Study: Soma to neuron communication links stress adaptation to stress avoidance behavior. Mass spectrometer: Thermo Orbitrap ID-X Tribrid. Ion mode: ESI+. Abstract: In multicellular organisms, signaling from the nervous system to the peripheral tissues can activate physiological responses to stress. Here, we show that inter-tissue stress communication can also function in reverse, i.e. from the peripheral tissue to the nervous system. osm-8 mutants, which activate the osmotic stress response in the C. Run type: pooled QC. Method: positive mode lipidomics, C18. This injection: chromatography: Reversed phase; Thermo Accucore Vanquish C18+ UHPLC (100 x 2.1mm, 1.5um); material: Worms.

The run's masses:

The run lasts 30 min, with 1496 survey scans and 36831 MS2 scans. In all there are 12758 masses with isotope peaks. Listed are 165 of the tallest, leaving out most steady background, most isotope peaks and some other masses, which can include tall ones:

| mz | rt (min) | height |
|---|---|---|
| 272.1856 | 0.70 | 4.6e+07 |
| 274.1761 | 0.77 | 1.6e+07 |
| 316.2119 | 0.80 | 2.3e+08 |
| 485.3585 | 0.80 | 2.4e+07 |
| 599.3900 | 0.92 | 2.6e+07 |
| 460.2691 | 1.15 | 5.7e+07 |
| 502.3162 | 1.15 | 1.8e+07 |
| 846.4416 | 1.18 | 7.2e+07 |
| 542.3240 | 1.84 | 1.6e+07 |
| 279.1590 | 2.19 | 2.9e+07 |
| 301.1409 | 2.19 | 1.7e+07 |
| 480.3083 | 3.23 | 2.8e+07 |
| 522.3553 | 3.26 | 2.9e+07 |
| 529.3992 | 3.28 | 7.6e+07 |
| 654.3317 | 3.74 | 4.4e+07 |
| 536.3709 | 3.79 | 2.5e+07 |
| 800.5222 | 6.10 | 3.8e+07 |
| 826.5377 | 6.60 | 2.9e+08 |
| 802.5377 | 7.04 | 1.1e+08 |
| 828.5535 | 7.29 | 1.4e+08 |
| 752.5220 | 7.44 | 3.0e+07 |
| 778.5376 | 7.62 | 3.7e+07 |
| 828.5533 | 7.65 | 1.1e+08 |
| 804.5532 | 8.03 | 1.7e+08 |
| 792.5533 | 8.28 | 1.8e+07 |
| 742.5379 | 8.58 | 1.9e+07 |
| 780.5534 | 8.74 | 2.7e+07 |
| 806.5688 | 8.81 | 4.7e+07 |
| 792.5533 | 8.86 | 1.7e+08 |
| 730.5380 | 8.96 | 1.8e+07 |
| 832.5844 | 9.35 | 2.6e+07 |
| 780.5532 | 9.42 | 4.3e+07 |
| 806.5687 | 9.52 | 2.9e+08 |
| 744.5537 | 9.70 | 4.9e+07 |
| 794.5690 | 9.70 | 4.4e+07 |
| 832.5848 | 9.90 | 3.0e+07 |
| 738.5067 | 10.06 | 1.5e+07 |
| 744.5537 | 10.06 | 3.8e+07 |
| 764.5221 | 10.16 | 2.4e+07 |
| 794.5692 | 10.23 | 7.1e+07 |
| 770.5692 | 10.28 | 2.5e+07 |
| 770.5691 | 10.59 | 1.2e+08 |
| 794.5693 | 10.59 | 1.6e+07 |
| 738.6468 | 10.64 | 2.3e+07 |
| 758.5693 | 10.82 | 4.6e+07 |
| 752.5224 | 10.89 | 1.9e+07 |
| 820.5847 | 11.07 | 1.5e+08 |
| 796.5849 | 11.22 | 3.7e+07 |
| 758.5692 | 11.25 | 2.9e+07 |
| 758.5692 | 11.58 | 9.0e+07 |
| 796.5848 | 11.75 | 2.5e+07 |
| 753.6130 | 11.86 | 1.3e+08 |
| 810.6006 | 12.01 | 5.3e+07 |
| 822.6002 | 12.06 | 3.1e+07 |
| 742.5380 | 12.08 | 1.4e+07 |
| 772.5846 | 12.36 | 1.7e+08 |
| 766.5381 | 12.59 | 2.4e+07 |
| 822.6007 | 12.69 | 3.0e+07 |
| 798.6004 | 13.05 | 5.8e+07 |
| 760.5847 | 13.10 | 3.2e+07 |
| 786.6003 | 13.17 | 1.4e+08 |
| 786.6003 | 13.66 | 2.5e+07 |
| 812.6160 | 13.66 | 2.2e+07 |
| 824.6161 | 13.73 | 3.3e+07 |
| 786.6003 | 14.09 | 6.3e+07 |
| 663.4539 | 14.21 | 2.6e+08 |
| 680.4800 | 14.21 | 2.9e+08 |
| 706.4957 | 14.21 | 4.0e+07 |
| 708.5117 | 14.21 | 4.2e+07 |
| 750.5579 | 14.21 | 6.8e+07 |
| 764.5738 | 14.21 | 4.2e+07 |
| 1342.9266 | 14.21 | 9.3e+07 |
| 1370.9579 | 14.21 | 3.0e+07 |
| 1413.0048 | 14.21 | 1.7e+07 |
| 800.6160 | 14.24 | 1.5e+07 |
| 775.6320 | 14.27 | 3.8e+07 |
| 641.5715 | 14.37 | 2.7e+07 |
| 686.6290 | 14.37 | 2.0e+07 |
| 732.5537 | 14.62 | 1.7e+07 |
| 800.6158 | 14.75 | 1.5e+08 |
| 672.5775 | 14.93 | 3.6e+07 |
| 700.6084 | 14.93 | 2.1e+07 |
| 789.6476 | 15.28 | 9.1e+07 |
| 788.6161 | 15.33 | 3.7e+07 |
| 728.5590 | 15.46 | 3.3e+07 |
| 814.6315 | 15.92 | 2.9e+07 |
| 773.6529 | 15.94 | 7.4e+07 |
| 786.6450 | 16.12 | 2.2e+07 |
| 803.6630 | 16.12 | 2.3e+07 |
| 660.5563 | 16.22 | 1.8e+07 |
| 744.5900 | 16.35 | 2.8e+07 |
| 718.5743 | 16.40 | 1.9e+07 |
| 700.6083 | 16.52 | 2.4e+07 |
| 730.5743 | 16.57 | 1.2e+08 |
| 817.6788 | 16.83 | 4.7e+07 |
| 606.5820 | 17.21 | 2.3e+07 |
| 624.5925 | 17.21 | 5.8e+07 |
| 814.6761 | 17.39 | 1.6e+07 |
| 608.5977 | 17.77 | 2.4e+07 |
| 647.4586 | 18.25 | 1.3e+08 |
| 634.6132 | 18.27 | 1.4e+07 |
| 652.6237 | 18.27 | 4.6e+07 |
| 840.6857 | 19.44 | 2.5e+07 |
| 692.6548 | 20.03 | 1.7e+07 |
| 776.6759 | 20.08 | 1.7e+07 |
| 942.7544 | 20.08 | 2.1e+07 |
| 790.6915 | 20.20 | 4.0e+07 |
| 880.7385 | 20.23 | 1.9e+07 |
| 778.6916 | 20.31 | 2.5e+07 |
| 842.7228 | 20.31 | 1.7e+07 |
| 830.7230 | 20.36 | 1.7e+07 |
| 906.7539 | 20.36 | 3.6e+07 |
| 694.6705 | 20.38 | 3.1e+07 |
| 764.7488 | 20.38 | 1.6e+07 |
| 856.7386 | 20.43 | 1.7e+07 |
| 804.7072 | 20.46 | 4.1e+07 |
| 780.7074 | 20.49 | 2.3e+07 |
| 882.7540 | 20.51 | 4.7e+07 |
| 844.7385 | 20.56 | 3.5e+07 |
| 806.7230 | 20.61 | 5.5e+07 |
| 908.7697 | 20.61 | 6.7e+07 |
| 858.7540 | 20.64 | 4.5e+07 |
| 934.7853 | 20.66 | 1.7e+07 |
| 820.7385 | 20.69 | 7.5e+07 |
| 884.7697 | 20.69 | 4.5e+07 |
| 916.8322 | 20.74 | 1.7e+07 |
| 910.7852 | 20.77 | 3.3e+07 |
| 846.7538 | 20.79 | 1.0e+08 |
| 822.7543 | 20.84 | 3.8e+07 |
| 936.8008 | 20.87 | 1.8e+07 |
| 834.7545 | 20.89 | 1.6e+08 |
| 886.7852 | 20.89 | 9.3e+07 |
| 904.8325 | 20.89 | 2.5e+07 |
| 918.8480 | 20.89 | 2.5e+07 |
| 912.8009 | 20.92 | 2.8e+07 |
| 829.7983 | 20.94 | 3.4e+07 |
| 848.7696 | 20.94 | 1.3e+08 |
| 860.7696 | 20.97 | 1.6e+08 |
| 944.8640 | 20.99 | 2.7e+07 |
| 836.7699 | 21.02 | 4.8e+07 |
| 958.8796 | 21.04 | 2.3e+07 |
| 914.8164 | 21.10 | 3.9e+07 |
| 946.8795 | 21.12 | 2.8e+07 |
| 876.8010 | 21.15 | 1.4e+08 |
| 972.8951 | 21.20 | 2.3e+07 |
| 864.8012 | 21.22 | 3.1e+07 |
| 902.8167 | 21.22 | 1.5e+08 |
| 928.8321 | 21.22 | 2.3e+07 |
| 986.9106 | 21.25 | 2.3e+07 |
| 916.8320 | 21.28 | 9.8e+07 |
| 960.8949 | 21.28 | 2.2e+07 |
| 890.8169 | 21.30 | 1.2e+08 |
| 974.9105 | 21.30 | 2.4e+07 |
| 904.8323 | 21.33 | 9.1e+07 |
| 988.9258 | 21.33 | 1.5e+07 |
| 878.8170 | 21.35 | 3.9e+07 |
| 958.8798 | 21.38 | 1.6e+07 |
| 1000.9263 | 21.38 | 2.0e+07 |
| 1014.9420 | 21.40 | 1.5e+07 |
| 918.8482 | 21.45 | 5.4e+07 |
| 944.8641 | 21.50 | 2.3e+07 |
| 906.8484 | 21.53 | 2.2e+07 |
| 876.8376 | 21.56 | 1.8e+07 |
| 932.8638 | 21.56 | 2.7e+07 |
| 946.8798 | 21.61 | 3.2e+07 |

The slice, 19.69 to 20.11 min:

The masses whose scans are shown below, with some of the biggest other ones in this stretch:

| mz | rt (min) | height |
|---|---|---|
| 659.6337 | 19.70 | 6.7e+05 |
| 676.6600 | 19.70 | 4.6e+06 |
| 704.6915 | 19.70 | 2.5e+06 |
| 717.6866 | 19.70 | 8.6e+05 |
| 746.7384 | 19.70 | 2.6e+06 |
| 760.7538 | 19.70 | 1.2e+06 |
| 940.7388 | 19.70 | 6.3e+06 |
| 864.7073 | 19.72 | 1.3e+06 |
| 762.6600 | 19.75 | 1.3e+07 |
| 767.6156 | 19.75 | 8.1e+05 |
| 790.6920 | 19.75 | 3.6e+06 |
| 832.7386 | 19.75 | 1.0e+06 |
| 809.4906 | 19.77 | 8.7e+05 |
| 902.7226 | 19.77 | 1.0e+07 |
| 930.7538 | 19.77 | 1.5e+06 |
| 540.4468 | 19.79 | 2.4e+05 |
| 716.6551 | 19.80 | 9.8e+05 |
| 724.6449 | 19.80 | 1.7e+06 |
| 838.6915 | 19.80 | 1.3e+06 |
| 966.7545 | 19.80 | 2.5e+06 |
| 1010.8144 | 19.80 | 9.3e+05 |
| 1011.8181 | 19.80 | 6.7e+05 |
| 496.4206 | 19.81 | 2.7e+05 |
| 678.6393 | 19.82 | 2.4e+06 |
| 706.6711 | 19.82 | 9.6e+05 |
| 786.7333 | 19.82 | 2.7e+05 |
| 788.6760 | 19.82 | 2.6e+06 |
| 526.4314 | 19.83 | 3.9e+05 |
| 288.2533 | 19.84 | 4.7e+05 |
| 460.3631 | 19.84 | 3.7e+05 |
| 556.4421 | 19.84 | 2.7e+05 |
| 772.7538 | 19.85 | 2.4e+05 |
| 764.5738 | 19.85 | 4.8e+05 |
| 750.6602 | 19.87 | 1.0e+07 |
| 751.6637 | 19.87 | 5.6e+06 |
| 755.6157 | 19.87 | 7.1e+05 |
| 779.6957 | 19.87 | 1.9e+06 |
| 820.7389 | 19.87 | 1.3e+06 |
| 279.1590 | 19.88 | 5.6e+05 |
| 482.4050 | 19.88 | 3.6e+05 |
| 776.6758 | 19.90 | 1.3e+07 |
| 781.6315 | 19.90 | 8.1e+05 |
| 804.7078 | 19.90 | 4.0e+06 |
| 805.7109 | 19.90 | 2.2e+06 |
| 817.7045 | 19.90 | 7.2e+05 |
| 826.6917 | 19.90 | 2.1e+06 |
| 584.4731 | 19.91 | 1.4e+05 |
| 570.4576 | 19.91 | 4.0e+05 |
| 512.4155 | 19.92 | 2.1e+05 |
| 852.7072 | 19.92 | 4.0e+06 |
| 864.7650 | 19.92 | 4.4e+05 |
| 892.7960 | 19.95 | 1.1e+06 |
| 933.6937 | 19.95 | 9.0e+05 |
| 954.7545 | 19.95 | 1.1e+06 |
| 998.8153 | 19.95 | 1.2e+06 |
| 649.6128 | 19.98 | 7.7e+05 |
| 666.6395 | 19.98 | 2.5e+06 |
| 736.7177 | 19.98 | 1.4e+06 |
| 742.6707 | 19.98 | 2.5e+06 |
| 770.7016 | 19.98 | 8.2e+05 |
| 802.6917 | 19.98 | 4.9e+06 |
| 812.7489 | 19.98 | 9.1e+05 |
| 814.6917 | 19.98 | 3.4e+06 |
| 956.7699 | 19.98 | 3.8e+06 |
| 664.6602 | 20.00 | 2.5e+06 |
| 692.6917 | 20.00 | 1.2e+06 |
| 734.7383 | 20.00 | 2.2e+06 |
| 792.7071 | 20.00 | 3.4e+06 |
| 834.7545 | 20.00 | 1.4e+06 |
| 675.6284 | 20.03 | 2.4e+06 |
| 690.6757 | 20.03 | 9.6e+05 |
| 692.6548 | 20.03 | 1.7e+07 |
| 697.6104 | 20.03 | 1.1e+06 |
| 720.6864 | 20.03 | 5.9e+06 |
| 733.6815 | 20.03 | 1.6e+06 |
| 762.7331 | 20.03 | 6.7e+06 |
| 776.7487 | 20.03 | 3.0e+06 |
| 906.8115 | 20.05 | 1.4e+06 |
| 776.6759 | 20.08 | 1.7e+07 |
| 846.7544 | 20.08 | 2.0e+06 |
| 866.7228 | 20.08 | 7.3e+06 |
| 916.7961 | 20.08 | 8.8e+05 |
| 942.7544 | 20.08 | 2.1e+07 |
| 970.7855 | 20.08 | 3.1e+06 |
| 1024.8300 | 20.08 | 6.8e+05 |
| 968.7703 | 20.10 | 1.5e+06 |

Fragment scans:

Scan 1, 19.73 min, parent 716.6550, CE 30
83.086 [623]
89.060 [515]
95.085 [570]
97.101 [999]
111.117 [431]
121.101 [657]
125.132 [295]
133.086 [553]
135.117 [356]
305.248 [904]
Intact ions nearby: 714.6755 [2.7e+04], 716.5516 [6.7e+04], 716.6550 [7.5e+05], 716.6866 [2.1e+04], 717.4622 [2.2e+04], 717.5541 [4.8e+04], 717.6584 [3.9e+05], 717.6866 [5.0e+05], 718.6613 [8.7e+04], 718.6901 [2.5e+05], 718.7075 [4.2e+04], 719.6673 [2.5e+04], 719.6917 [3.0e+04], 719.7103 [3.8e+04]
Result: Ion formula probably C46H86NO4+. Estimated probability 0.61.
Possible structures for C46H82O4 [M+NH4]+ (probability):
CCCCCC=CCC=CCC=CCC=CCCCC(=O)OC(CCCCCCCCCCCCCCCCC)CCCCCCCC(=O)O (in silico): 11%
10-[(Z)-hexacos-15-enoyl]oxyicosa-11,14,17-trienoic acid, CCC=CCC=CCC=CC(CCCCCCCCC(=O)O)OC(=O)CCCCCCCCCCCCCC=CCCCCCCCCCC: 4%
something else: 85%
Peak formulas, by exact mass:
83.086 = C6H11+
95.085 = C7H11+
97.101 = C7H13+
111.117 = C8H15+
121.101 = C9H13+
125.132 = C9H17+
135.117 = C10H15+
305.248 = C20H33O2+

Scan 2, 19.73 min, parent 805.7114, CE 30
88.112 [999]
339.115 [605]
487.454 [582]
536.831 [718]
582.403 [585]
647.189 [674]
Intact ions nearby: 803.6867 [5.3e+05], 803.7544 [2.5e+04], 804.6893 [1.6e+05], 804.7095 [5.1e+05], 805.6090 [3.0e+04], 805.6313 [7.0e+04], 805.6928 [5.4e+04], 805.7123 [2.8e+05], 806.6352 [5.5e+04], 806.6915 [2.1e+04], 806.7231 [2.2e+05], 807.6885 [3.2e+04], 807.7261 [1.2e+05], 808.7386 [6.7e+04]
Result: Ion formula probably C50H94NO6+. What was isolated is the M+1 isotope of that ion.

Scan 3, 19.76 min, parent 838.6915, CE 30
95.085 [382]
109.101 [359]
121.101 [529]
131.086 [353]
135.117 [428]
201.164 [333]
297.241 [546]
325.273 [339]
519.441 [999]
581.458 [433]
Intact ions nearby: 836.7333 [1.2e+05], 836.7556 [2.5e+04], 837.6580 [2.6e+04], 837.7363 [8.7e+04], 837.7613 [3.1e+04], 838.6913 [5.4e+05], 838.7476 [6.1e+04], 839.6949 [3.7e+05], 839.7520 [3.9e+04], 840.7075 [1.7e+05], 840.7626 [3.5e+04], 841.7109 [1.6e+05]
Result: triacylglycerol; TG 50:7; C53H88O6; [M+NH4]+.
Peak formulas, by exact mass:
95.085 = C7H11+
109.101 = C8H13+
121.101 = C9H13+
131.086 = C10H11+
135.117 = C10H15+
201.164 = C15H21+
325.273 = C20H37O3+
519.441 = C33H59O4+

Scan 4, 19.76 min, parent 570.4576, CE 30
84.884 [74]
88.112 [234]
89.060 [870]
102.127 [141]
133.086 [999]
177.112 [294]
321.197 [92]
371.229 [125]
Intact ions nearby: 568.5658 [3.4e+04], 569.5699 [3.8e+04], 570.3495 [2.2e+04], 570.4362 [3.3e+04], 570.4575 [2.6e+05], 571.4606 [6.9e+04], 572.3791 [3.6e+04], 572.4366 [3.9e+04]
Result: Composition C29H64NO9+; not identified further. Estimated probability 0.97. Class: Organooxygen compounds.
Peak formulas, by exact mass:
89.060 = C4H9O2+
133.086 = C6H13O3+
177.112 = C8H17O4+

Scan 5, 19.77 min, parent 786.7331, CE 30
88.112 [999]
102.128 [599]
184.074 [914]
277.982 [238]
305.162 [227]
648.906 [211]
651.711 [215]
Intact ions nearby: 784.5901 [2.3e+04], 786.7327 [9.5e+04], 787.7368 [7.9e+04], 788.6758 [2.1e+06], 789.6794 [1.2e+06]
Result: Fragments with one fitting formula: 102.128 C6H16N+, 88.112 C5H14N+. Formula: undetermined. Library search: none.

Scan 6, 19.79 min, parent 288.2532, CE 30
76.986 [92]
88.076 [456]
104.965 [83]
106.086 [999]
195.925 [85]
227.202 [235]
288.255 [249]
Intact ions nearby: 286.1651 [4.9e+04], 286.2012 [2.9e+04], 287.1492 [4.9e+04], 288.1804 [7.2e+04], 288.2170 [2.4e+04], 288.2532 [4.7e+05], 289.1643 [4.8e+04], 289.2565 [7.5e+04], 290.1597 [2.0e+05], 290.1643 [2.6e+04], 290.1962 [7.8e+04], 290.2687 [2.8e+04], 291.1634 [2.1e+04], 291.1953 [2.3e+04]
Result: Lauryl diethanolamide, CCCCCCCCCCCC(=O)N(CCO)CCO or a close isomer (C16H33NO3, [M+H]+). Estimated probability 0.98. Class: Fatty Acyls.
Possible structures for C16H33NO3 [M+H]+ (probability):
Lauryl diethanolamide, CCCCCCCCCCCC(=O)N(CCO)CCO: 16%
something else: 84%
Peak formulas, by exact mass:
88.076 = C4H10NO+
106.086 = C4H12NO2+
288.255 = precursor

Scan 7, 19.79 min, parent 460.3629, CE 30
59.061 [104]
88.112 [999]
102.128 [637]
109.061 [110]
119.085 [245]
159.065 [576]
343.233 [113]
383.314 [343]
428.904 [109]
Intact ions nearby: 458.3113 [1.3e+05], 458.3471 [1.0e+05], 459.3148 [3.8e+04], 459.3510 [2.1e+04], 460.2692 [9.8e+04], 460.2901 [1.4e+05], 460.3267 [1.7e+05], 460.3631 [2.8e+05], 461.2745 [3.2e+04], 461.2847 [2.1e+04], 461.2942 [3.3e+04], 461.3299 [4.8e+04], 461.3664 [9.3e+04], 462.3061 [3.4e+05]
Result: Composition C25H50NO6+; not identified further. Estimated probability 0.96.
Peak formulas, by exact mass:
119.085 = C9H11+
159.065 = C7H11O4+
383.314 = C23H43O4+ (loss of C2H7NO2)

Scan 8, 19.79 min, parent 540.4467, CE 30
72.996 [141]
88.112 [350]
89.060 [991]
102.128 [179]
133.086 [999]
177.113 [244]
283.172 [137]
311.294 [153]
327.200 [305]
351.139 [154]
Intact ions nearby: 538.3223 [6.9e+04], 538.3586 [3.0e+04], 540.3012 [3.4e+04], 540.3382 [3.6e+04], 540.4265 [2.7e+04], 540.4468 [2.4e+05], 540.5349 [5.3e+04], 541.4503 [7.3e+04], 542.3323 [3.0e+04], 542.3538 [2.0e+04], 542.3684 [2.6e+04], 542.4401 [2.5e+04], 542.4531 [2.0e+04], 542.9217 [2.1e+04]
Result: Composition C28H62NO8+; not identified further. Estimated probability 0.98. Class: Organooxygen compounds.
Peak formulas, by exact mass:
327.200 = C14H31O8+

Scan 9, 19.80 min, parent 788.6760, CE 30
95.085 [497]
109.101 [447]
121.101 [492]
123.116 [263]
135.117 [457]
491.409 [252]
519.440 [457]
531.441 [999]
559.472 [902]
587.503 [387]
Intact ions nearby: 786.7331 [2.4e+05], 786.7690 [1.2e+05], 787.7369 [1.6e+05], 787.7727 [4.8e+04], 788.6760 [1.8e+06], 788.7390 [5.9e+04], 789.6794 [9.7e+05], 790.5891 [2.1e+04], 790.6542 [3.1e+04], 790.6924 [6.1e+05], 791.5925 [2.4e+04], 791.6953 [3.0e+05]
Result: Composition C49H90NO6+; not identified further. Estimated probability 0.97. Class: Glycerolipids.
Peak formulas, by exact mass:
95.085 = C7H11+
109.101 = C8H13+
121.101 = C9H13+
123.116 = C9H15+
135.117 = C10H15+
491.409 = C31H55O4+
519.440 = C33H59O4+
531.441 = C34H59O4+
559.472 = C36H63O4+
587.503 = C38H67O4+

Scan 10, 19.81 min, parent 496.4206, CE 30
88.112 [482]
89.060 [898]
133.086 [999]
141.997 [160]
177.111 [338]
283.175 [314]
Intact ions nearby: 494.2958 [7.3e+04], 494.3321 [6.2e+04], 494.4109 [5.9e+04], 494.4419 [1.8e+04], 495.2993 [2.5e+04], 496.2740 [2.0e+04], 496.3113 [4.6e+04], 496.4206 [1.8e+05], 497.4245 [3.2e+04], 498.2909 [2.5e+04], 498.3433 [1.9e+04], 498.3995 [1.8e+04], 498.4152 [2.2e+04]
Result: Composition C26H58NO7+; not identified further. Estimated probability 0.92.
Peak formulas, by exact mass:
283.175 = C12H27O7+

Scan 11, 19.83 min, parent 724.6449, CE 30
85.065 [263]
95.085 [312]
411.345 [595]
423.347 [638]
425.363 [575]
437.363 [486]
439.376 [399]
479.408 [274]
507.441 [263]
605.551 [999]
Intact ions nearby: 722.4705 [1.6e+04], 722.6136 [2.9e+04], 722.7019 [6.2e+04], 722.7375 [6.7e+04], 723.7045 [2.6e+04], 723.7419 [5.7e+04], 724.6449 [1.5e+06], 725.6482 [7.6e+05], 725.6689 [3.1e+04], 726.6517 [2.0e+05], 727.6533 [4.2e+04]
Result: Lipid: TG 41:1 (C44H82O6, [M+NH4]+).
Peak formulas, by exact mass:
85.065 = C5H9O+
95.085 = C7H11+
411.345 = C25H47O4+
423.347 = C26H47O4+
425.363 = C26H49O4+
437.363 = C27H49O4+
479.408 = C30H55O4+
507.441 = C32H59O4+
605.551 = C39H73O4+

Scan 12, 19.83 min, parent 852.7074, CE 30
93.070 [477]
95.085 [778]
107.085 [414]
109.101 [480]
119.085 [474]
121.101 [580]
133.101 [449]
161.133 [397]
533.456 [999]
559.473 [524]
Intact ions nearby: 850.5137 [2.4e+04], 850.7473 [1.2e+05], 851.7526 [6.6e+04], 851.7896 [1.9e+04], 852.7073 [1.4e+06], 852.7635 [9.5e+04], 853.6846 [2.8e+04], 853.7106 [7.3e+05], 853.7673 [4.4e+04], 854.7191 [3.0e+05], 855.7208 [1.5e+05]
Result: triacylglycerol; TG 51:7; C54H90O6; [M+NH4]+.
Peak formulas, by exact mass:
93.070 = C7H9+
95.085 = C7H11+
107.085 = C8H11+
109.101 = C8H13+
119.085 = C9H11+
121.101 = C9H13+
133.101 = C10H13+
161.133 = C12H17+
533.456 = C34H61O4+
559.473 = C36H63O4+

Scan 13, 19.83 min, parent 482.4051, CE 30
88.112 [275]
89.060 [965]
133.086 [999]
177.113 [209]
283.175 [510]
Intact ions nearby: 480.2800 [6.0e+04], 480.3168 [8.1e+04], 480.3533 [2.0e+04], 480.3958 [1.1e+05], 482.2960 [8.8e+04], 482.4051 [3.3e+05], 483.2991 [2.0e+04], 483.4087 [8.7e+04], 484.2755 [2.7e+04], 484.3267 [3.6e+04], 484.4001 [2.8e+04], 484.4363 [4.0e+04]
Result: Composition C25H56NO7+; not identified further. Estimated probability 0.98. Class: Organooxygen compounds.
Peak formulas, by exact mass:
283.175 = C12H27O7+

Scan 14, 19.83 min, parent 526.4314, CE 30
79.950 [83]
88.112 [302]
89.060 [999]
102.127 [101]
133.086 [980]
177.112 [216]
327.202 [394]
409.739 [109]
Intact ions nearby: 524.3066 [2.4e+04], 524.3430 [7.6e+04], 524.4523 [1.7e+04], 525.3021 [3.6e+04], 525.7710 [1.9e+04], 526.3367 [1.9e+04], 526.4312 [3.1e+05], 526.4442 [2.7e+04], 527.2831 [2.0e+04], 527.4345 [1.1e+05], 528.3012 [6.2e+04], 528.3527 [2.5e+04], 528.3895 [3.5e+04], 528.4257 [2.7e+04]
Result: Composition C27H60NO8+; not identified further. Estimated probability 0.99. Class: Organooxygen compounds.
Peak formulas, by exact mass:
327.202 = C14H31O8+

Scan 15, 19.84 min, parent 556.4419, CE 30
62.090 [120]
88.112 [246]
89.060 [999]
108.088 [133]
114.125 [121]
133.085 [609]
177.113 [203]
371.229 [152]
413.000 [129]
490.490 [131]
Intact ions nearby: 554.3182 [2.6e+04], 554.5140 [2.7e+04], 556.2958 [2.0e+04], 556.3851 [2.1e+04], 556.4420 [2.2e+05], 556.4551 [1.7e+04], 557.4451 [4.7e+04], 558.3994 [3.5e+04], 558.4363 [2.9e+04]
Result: Composition C28H62NO9+; not identified further. Estimated probability 0.92.
Peak formulas, by exact mass:
89.060 = C4H9O2+
133.085 = C6H13O3+
177.113 = C8H17O4+

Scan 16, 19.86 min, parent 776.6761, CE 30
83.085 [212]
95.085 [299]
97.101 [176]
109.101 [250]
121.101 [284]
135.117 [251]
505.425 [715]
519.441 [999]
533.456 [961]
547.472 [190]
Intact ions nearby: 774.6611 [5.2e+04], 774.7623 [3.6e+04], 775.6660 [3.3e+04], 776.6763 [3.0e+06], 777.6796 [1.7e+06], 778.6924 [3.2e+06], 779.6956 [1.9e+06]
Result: Level 3: TG 45:3 | C48H86O6 | [M+NH4]+.
Peak formulas, by exact mass:
83.085 = C6H11+
95.085 = C7H11+
97.101 = C7H13+
109.101 = C8H13+
121.101 = C9H13+
135.117 = C10H15+
505.425 = C32H57O4+
519.441 = C33H59O4+
533.456 = C34H61O4+
547.472 = C35H63O4+

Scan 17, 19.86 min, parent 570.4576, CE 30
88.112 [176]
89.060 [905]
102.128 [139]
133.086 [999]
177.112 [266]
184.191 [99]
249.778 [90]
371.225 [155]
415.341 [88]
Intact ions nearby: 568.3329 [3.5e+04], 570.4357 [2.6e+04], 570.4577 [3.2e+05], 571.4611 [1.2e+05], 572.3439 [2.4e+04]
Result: Ion C29H64NO9+, likely [M+NH4]+ of C29H60O9; structure open. Estimated probability 0.93.
Possible structures for C29H60O9 [M+NH4]+ (probability):
CCCCCCCCCCCC(C)OCCOCCOCCOCCOCCOCCOCCOCCO: 26%
CCCCCCCCCCCCCOCCOCCOCCOCCOCCOCCOCCOCCO: 14%
CCCCCCCCCCC(CC)OCCOCCOCCOCCOCCOCCOCCOCCO (in silico): 4%
CCCCCCC(CCCCCC)OCCOCCOCCOCCOCCOCCOCCOCCO (in silico): 3%
something else: 53%
Peak formulas, by exact mass:
89.060 = C4H9O2+
133.086 = C6H13O3+
177.112 = C8H17O4+

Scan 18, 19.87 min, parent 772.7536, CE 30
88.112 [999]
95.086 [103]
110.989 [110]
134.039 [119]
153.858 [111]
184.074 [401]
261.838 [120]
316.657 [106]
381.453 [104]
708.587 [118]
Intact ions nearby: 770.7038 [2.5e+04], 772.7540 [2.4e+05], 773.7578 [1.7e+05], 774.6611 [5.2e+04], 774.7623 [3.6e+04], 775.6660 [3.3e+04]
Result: Fragments with one fitting formula: 95.086 C7H11+, 88.112 C5H14N+. Formula: undetermined. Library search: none.

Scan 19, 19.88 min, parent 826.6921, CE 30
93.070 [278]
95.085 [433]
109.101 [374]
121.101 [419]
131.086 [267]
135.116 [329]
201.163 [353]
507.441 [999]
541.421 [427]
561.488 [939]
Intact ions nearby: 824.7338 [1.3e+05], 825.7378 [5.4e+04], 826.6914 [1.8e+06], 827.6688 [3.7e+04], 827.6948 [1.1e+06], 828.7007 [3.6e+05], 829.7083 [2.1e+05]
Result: Ion C52H92NO6+, likely [M+NH4]+ of C52H88O6; structure open. Estimated probability 1.00.
Peak formulas, by exact mass:
93.070 = C7H9+
95.085 = C7H11+
109.101 = C8H13+
121.101 = C9H13+
131.086 = C10H11+
135.116 = C10H15+
201.163 = C15H21+
507.441 = C32H59O4+
561.488 = C36H65O4+

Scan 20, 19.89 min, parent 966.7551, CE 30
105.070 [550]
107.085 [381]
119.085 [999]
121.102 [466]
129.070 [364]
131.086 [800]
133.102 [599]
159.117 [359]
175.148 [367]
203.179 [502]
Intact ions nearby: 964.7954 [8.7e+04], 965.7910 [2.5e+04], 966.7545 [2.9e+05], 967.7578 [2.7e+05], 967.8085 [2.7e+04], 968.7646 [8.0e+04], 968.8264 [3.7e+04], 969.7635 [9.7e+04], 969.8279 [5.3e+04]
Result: Ion C63H100NO6+, likely [M+NH4]+ of C63H96O6; structure open. Estimated probability 0.97. Class: Glycerolipids.
Peak formulas, by exact mass:
105.070 = C8H9+
107.085 = C8H11+
119.085 = C9H11+
121.102 = C9H13+
129.070 = C10H9+
131.086 = C10H11+
133.102 = C10H13+
159.117 = C12H15+
175.148 = C13H19+
203.179 = C15H23+

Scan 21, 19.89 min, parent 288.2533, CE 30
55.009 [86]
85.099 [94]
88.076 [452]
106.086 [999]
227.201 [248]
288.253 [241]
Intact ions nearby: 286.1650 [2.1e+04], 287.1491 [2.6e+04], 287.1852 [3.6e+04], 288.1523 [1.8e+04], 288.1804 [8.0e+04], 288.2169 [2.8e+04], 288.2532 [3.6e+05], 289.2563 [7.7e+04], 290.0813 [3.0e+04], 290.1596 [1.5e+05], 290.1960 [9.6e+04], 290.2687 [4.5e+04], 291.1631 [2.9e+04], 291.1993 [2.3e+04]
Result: Lauryl diethanolamide, CCCCCCCCCCCC(=O)N(CCO)CCO or a close isomer (C16H33NO3, [M+H]+). Estimated probability 0.99. Class: Fatty Acyls.
Possible structures for C16H33NO3 [M+H]+ (probability):
Lauryl diethanolamide, CCCCCCCCCCCC(=O)N(CCO)CCO: 16%
something else: 84%
Peak formulas, by exact mass:
88.076 = C4H10NO+
106.086 = C4H12NO2+
288.253 = precursor

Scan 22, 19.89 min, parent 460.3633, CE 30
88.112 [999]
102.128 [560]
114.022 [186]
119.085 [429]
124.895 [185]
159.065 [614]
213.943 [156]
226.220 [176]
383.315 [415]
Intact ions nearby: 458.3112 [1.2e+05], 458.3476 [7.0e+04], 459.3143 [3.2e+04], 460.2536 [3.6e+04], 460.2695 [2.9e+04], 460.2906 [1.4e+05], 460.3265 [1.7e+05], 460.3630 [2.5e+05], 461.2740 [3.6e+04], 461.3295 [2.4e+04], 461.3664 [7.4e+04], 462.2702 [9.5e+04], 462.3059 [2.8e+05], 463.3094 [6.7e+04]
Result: Composition C25H50NO6+; not identified further. Estimated probability 0.96.
Peak formulas, by exact mass:
119.085 = C9H11+
159.065 = C7H11O4+
383.315 = C23H43O4+ (loss of C2H7NO2)

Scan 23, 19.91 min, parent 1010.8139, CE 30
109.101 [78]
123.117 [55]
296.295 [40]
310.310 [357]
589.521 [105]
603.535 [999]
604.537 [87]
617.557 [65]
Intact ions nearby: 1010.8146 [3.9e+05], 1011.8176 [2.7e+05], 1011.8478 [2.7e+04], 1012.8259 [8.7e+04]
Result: Ion C59H113NO9P+, likely [M+H]+ of C59H112NO9P; structure open. Estimated probability 0.92. Class: Glycerophospholipids.
Possible structures for C59H112NO9P [M+H]+ (probability):
CCCCCCCCC=CCCCCCCCC(=O)OCC(COP(=O)(O)OCCNC(=O)CCCCCCCCCCCCCCCCC)OC(=O)CCCCCCCC=CCCCCCCCC: 44%
something else: 56%
Peak formulas, by exact mass:
109.101 = C8H13+
123.117 = C9H15+
310.310 = C20H40NO+
603.535 = C39H71O4+

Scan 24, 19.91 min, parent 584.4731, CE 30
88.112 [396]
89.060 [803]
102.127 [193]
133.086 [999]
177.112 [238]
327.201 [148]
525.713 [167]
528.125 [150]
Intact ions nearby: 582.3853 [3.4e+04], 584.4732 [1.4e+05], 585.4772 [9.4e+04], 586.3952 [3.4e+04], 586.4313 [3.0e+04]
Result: Composition C30H66NO9+; not identified further. Estimated probability 0.97. Class: Organooxygen compounds.
Peak formulas, by exact mass:
89.060 = C4H9O2+
133.086 = C6H13O3+
177.112 = C8H17O4+
327.201 = C14H31O8+

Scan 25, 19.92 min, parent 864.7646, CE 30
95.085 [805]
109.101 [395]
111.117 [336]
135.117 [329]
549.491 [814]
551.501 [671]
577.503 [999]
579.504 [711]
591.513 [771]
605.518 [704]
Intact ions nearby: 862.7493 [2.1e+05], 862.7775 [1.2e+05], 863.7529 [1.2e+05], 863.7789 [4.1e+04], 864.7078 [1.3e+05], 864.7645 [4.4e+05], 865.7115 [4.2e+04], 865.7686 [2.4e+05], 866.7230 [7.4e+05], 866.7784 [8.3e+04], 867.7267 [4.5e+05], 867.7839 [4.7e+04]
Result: Ion formula probably C53H102NO7+.
Peak formulas, by exact mass:
95.085 = C7H11+
109.101 = C8H13+
111.117 = C8H15+
135.117 = C10H15+
551.501 = C35H67O4+
577.503 = C33H69O7+

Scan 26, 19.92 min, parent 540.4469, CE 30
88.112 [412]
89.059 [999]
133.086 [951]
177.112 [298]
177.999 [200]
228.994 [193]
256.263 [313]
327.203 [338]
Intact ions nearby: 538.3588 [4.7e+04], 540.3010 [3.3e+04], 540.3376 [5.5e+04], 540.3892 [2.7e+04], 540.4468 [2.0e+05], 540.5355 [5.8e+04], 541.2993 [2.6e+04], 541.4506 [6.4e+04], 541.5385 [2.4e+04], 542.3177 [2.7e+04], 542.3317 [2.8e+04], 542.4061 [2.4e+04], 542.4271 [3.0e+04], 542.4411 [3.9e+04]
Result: Composition C28H62NO8+; not identified further. Estimated probability 0.98. Class: Organooxygen compounds.
Peak formulas, by exact mass:
256.263 = C16H34NO+

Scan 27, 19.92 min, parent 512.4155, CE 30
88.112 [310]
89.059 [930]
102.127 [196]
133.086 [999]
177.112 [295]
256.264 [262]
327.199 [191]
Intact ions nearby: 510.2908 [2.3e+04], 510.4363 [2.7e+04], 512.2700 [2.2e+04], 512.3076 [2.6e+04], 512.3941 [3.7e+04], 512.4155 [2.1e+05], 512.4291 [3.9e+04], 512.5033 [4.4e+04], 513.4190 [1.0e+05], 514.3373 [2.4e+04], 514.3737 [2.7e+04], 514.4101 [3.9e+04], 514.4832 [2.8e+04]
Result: Composition C26H58NO8+; not identified further. Estimated probability 0.99. Class: Organooxygen compounds.
Peak formulas, by exact mass:
89.059 = C4H9O2+
133.086 = C6H13O3+
177.112 = C8H17O4+

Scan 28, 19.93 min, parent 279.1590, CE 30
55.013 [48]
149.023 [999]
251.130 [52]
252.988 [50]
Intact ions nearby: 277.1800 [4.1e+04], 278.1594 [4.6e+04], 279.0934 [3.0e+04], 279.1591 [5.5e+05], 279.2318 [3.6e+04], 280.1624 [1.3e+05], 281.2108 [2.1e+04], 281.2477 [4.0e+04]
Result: Composition C16H23O4+; not identified further. Estimated probability 1.00.
Possible structures for C16H22O4 [M+H]+ (probability):
Dibutyl phthalate, CCCCOC(=O)c1ccccc1C(=O)OCCCC: 26%
Diisobutyl phthalate, CC(C)COC(=O)c1ccccc1C(=O)OCC(C)C: 6%
Octyl hydrogen phthalate, CCCCCCCCOC(=O)c1ccccc1C(=O)O: 5%
something else: 63%
Peak formulas, by exact mass:
149.023 = C8H5O3+

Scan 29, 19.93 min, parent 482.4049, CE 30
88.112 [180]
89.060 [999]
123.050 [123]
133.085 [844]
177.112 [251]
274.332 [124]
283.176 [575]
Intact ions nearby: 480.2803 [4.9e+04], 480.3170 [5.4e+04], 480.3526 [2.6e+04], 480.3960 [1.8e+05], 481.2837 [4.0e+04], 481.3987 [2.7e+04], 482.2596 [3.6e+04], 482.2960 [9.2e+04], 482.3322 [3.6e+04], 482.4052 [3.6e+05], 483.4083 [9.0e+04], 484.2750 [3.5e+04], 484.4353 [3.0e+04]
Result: Ion C25H56NO7+, likely [M+NH4]+ of C25H52O7; structure open. Estimated probability 0.93.
Possible structures for C25H52O7 [M+NH4]+ (probability):
CCCCCCCCCCCCCOCCOCCOCCOCCOCCOCCO: 28%
CCCCCCCCCCCC(C)OCCOCCOCCOCCOCCOCCO (in silico): 6%
something else: 66%

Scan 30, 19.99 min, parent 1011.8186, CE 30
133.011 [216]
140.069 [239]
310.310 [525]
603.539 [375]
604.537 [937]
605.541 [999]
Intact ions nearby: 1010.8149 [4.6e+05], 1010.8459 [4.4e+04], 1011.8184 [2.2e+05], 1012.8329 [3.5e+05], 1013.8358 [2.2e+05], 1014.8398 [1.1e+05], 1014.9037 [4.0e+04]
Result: [M+H]+ of C59H112NO9P; a weak lead is CCCCCCCCC=CCCCCCCCC(=O)OC(COC(=O)CCCCC=CCCCCCCCCCCC)COP(=O)(O)OCCNC(=O)CCCCCCCCCCCCCCCCC or something close to it. Estimated probability 0.52. Class: Glycerophospholipids. What was isolated is the M+1 isotope of that ion.

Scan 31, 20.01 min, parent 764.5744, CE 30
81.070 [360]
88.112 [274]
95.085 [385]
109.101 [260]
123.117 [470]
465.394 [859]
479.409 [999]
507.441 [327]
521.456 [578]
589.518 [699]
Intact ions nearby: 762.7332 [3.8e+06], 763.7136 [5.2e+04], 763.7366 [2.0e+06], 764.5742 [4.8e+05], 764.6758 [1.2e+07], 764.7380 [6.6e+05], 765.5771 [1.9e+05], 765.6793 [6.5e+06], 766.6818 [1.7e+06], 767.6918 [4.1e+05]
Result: Fragments with one fitting formula: 123.117 C9H15+, 109.101 C8H13+, 95.085 C7H11+, 88.112 C5H14N+, 81.070 C6H9+. Formula: undetermined. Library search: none. The spectrum may be mixed.

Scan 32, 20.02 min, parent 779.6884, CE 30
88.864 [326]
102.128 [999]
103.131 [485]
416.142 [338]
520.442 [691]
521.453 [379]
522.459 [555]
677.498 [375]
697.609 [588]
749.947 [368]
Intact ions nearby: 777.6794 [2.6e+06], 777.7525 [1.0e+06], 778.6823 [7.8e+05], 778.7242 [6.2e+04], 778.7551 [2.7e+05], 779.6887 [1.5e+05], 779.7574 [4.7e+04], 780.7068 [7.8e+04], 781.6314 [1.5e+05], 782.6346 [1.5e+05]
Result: Ion formula probably C47H91N2O6+. Another ion of the same compound would help confirm this.

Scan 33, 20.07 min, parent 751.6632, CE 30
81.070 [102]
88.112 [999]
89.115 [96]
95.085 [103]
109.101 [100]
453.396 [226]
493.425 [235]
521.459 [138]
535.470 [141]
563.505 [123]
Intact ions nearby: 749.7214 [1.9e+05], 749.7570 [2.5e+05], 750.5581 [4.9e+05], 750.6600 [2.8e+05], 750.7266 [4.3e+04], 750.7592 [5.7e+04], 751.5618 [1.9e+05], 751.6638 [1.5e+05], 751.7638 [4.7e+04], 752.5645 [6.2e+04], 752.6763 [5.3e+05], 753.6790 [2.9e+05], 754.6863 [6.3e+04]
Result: Composition C46H88NO6+; not identified further. What was isolated is the M+1 isotope of that ion. Estimated probability 0.95. The spectrum may be mixed.

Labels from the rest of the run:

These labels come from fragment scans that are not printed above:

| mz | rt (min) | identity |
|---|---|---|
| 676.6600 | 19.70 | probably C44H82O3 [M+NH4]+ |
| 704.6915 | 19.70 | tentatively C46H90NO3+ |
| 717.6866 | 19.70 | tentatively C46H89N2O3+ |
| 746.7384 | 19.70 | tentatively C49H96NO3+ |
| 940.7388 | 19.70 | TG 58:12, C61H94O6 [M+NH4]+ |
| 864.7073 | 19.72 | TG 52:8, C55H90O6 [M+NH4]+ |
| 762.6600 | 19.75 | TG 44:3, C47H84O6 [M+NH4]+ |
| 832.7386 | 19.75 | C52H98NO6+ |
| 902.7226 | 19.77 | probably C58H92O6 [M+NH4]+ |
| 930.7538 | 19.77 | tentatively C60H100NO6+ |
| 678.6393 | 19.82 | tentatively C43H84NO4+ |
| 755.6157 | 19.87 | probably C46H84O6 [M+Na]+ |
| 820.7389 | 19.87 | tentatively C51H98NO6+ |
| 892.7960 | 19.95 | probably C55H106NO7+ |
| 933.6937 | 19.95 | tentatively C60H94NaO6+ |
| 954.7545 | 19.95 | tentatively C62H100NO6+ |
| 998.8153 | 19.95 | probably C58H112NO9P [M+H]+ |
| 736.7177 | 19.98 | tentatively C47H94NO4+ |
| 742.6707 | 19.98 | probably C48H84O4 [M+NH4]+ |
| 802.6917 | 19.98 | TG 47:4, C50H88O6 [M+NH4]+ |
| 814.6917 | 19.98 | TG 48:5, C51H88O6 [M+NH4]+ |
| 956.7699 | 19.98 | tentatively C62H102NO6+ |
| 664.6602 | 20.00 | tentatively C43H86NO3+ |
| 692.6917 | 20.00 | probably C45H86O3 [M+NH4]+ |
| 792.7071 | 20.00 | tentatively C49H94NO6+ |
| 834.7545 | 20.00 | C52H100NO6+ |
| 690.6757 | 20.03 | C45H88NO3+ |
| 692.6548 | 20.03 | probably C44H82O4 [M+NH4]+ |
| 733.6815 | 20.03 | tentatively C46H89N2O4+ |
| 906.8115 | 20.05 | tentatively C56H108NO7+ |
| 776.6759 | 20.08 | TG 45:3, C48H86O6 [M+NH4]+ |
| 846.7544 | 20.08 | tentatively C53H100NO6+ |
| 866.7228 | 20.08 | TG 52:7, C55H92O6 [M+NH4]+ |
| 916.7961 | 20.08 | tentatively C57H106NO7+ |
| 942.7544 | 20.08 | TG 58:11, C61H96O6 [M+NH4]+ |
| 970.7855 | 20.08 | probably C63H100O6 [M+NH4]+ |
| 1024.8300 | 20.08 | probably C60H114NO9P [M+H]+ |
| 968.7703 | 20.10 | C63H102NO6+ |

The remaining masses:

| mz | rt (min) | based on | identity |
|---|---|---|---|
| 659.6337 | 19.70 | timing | probably [M+H]+ of the molecule that gives 676.6600 (C44H82O3) |
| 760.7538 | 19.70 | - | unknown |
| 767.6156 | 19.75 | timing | probably [M+Na]+ of the molecule that gives 762.6600 (TG 44:3) |
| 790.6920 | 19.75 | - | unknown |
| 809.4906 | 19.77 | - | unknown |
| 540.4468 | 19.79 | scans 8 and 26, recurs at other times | C28H62NO8+ (perhaps background, or a peak's tail) |
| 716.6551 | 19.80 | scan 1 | tentatively C46H86NO4+ |
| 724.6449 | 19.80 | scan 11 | TG 41:1, C44H82O6 [M+NH4]+ |
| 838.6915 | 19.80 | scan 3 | TG 50:7, C53H88O6 [M+NH4]+ |
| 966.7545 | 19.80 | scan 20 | probably C63H96O6 [M+NH4]+ |
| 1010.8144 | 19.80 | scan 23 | probably C59H112NO9P [M+H]+ |
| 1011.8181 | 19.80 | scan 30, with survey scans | probably an isotope peak of 1010.8144 |
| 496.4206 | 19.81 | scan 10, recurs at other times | C26H58NO7+ (perhaps background, or a peak's tail) |
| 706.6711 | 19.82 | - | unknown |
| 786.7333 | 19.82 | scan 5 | unknown |
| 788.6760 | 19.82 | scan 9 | C49H90NO6+ |
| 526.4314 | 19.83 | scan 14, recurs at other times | C27H60NO8+ (perhaps background, or a peak's tail) |
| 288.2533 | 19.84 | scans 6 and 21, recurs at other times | Lauryl diethanolamide or an isomer, C16H33NO3 [M+H]+, usually a lab contaminant (perhaps background, or a peak's tail) |
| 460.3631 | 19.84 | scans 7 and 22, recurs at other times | C25H50NO6+ (perhaps background, or a peak's tail) |
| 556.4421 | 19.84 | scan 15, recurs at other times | C28H62NO9+ (perhaps background, or a peak's tail) |
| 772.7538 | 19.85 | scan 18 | unknown |
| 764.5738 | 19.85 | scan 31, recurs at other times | unknown (perhaps background, or a peak's tail) |
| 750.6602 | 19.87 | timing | probably [M+NH4]+ of the molecule that gives 755.6157 (C46H84O6) |
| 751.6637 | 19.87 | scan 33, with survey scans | probably an isotope peak of 750.6602 |
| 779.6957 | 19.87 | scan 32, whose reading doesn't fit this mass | unknown |
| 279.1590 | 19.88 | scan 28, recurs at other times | C16H23O4+ (perhaps background, or a peak's tail) |
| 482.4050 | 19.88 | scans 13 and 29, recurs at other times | probably C25H52O7 [M+NH4]+ (perhaps background, or a peak's tail) |
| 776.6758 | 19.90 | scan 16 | TG 45:3, C48H86O6 [M+NH4]+ |
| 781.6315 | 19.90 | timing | probably [M+Na]+ of the molecule that gives 776.6758 (TG 45:3) |
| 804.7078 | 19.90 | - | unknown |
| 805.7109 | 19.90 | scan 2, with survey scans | probably an isotope peak of 804.7078 |
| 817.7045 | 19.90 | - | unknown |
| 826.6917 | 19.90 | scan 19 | probably C52H88O6 [M+NH4]+ |
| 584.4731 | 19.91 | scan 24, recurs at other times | C30H66NO9+ (perhaps background, or a peak's tail) |
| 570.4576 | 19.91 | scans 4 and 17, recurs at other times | probably C29H60O9 [M+NH4]+ (perhaps background, or a peak's tail) |
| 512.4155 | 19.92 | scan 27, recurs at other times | C26H58NO8+ (perhaps background, or a peak's tail) |
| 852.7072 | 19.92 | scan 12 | TG 51:7, C54H90O6 [M+NH4]+ |
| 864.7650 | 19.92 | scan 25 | tentatively C53H102NO7+ |
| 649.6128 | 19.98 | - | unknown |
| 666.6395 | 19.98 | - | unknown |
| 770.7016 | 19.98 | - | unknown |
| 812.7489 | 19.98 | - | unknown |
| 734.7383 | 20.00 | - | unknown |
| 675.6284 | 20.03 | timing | probably [M+H]+ of the molecule that gives 692.6548 (C44H82O4) |
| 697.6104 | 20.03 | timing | probably [M+Na]+ of the molecule that gives 692.6548 (C44H82O4) |
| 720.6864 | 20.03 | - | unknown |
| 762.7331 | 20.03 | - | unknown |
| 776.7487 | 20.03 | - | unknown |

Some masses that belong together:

- At 19.70 min, 2 masses probably come from one molecule, C44H82O3: 676.6600 [M+NH4]+ and 659.6337 [M+H]+.
- At 19.75 min, 2 masses probably come from one molecule, TG 44:3 (C47H84O6): 762.6600 [M+NH4]+ and 767.6156 [M+Na]+.
- At 19.87 min, 2 masses probably come from one molecule, C46H84O6: 755.6157 [M+Na]+ and 750.6602 [M+NH4]+.
- At 19.90 min, 2 masses probably come from one molecule, TG 45:3 (C48H86O6): 776.6758 [M+NH4]+ and 781.6315 [M+Na]+.
- At 20.03 min, 3 masses probably come from one molecule, C44H82O4: 692.6548 [M+NH4]+, 675.6284 [M+H]+ and 697.6104 [M+Na]+.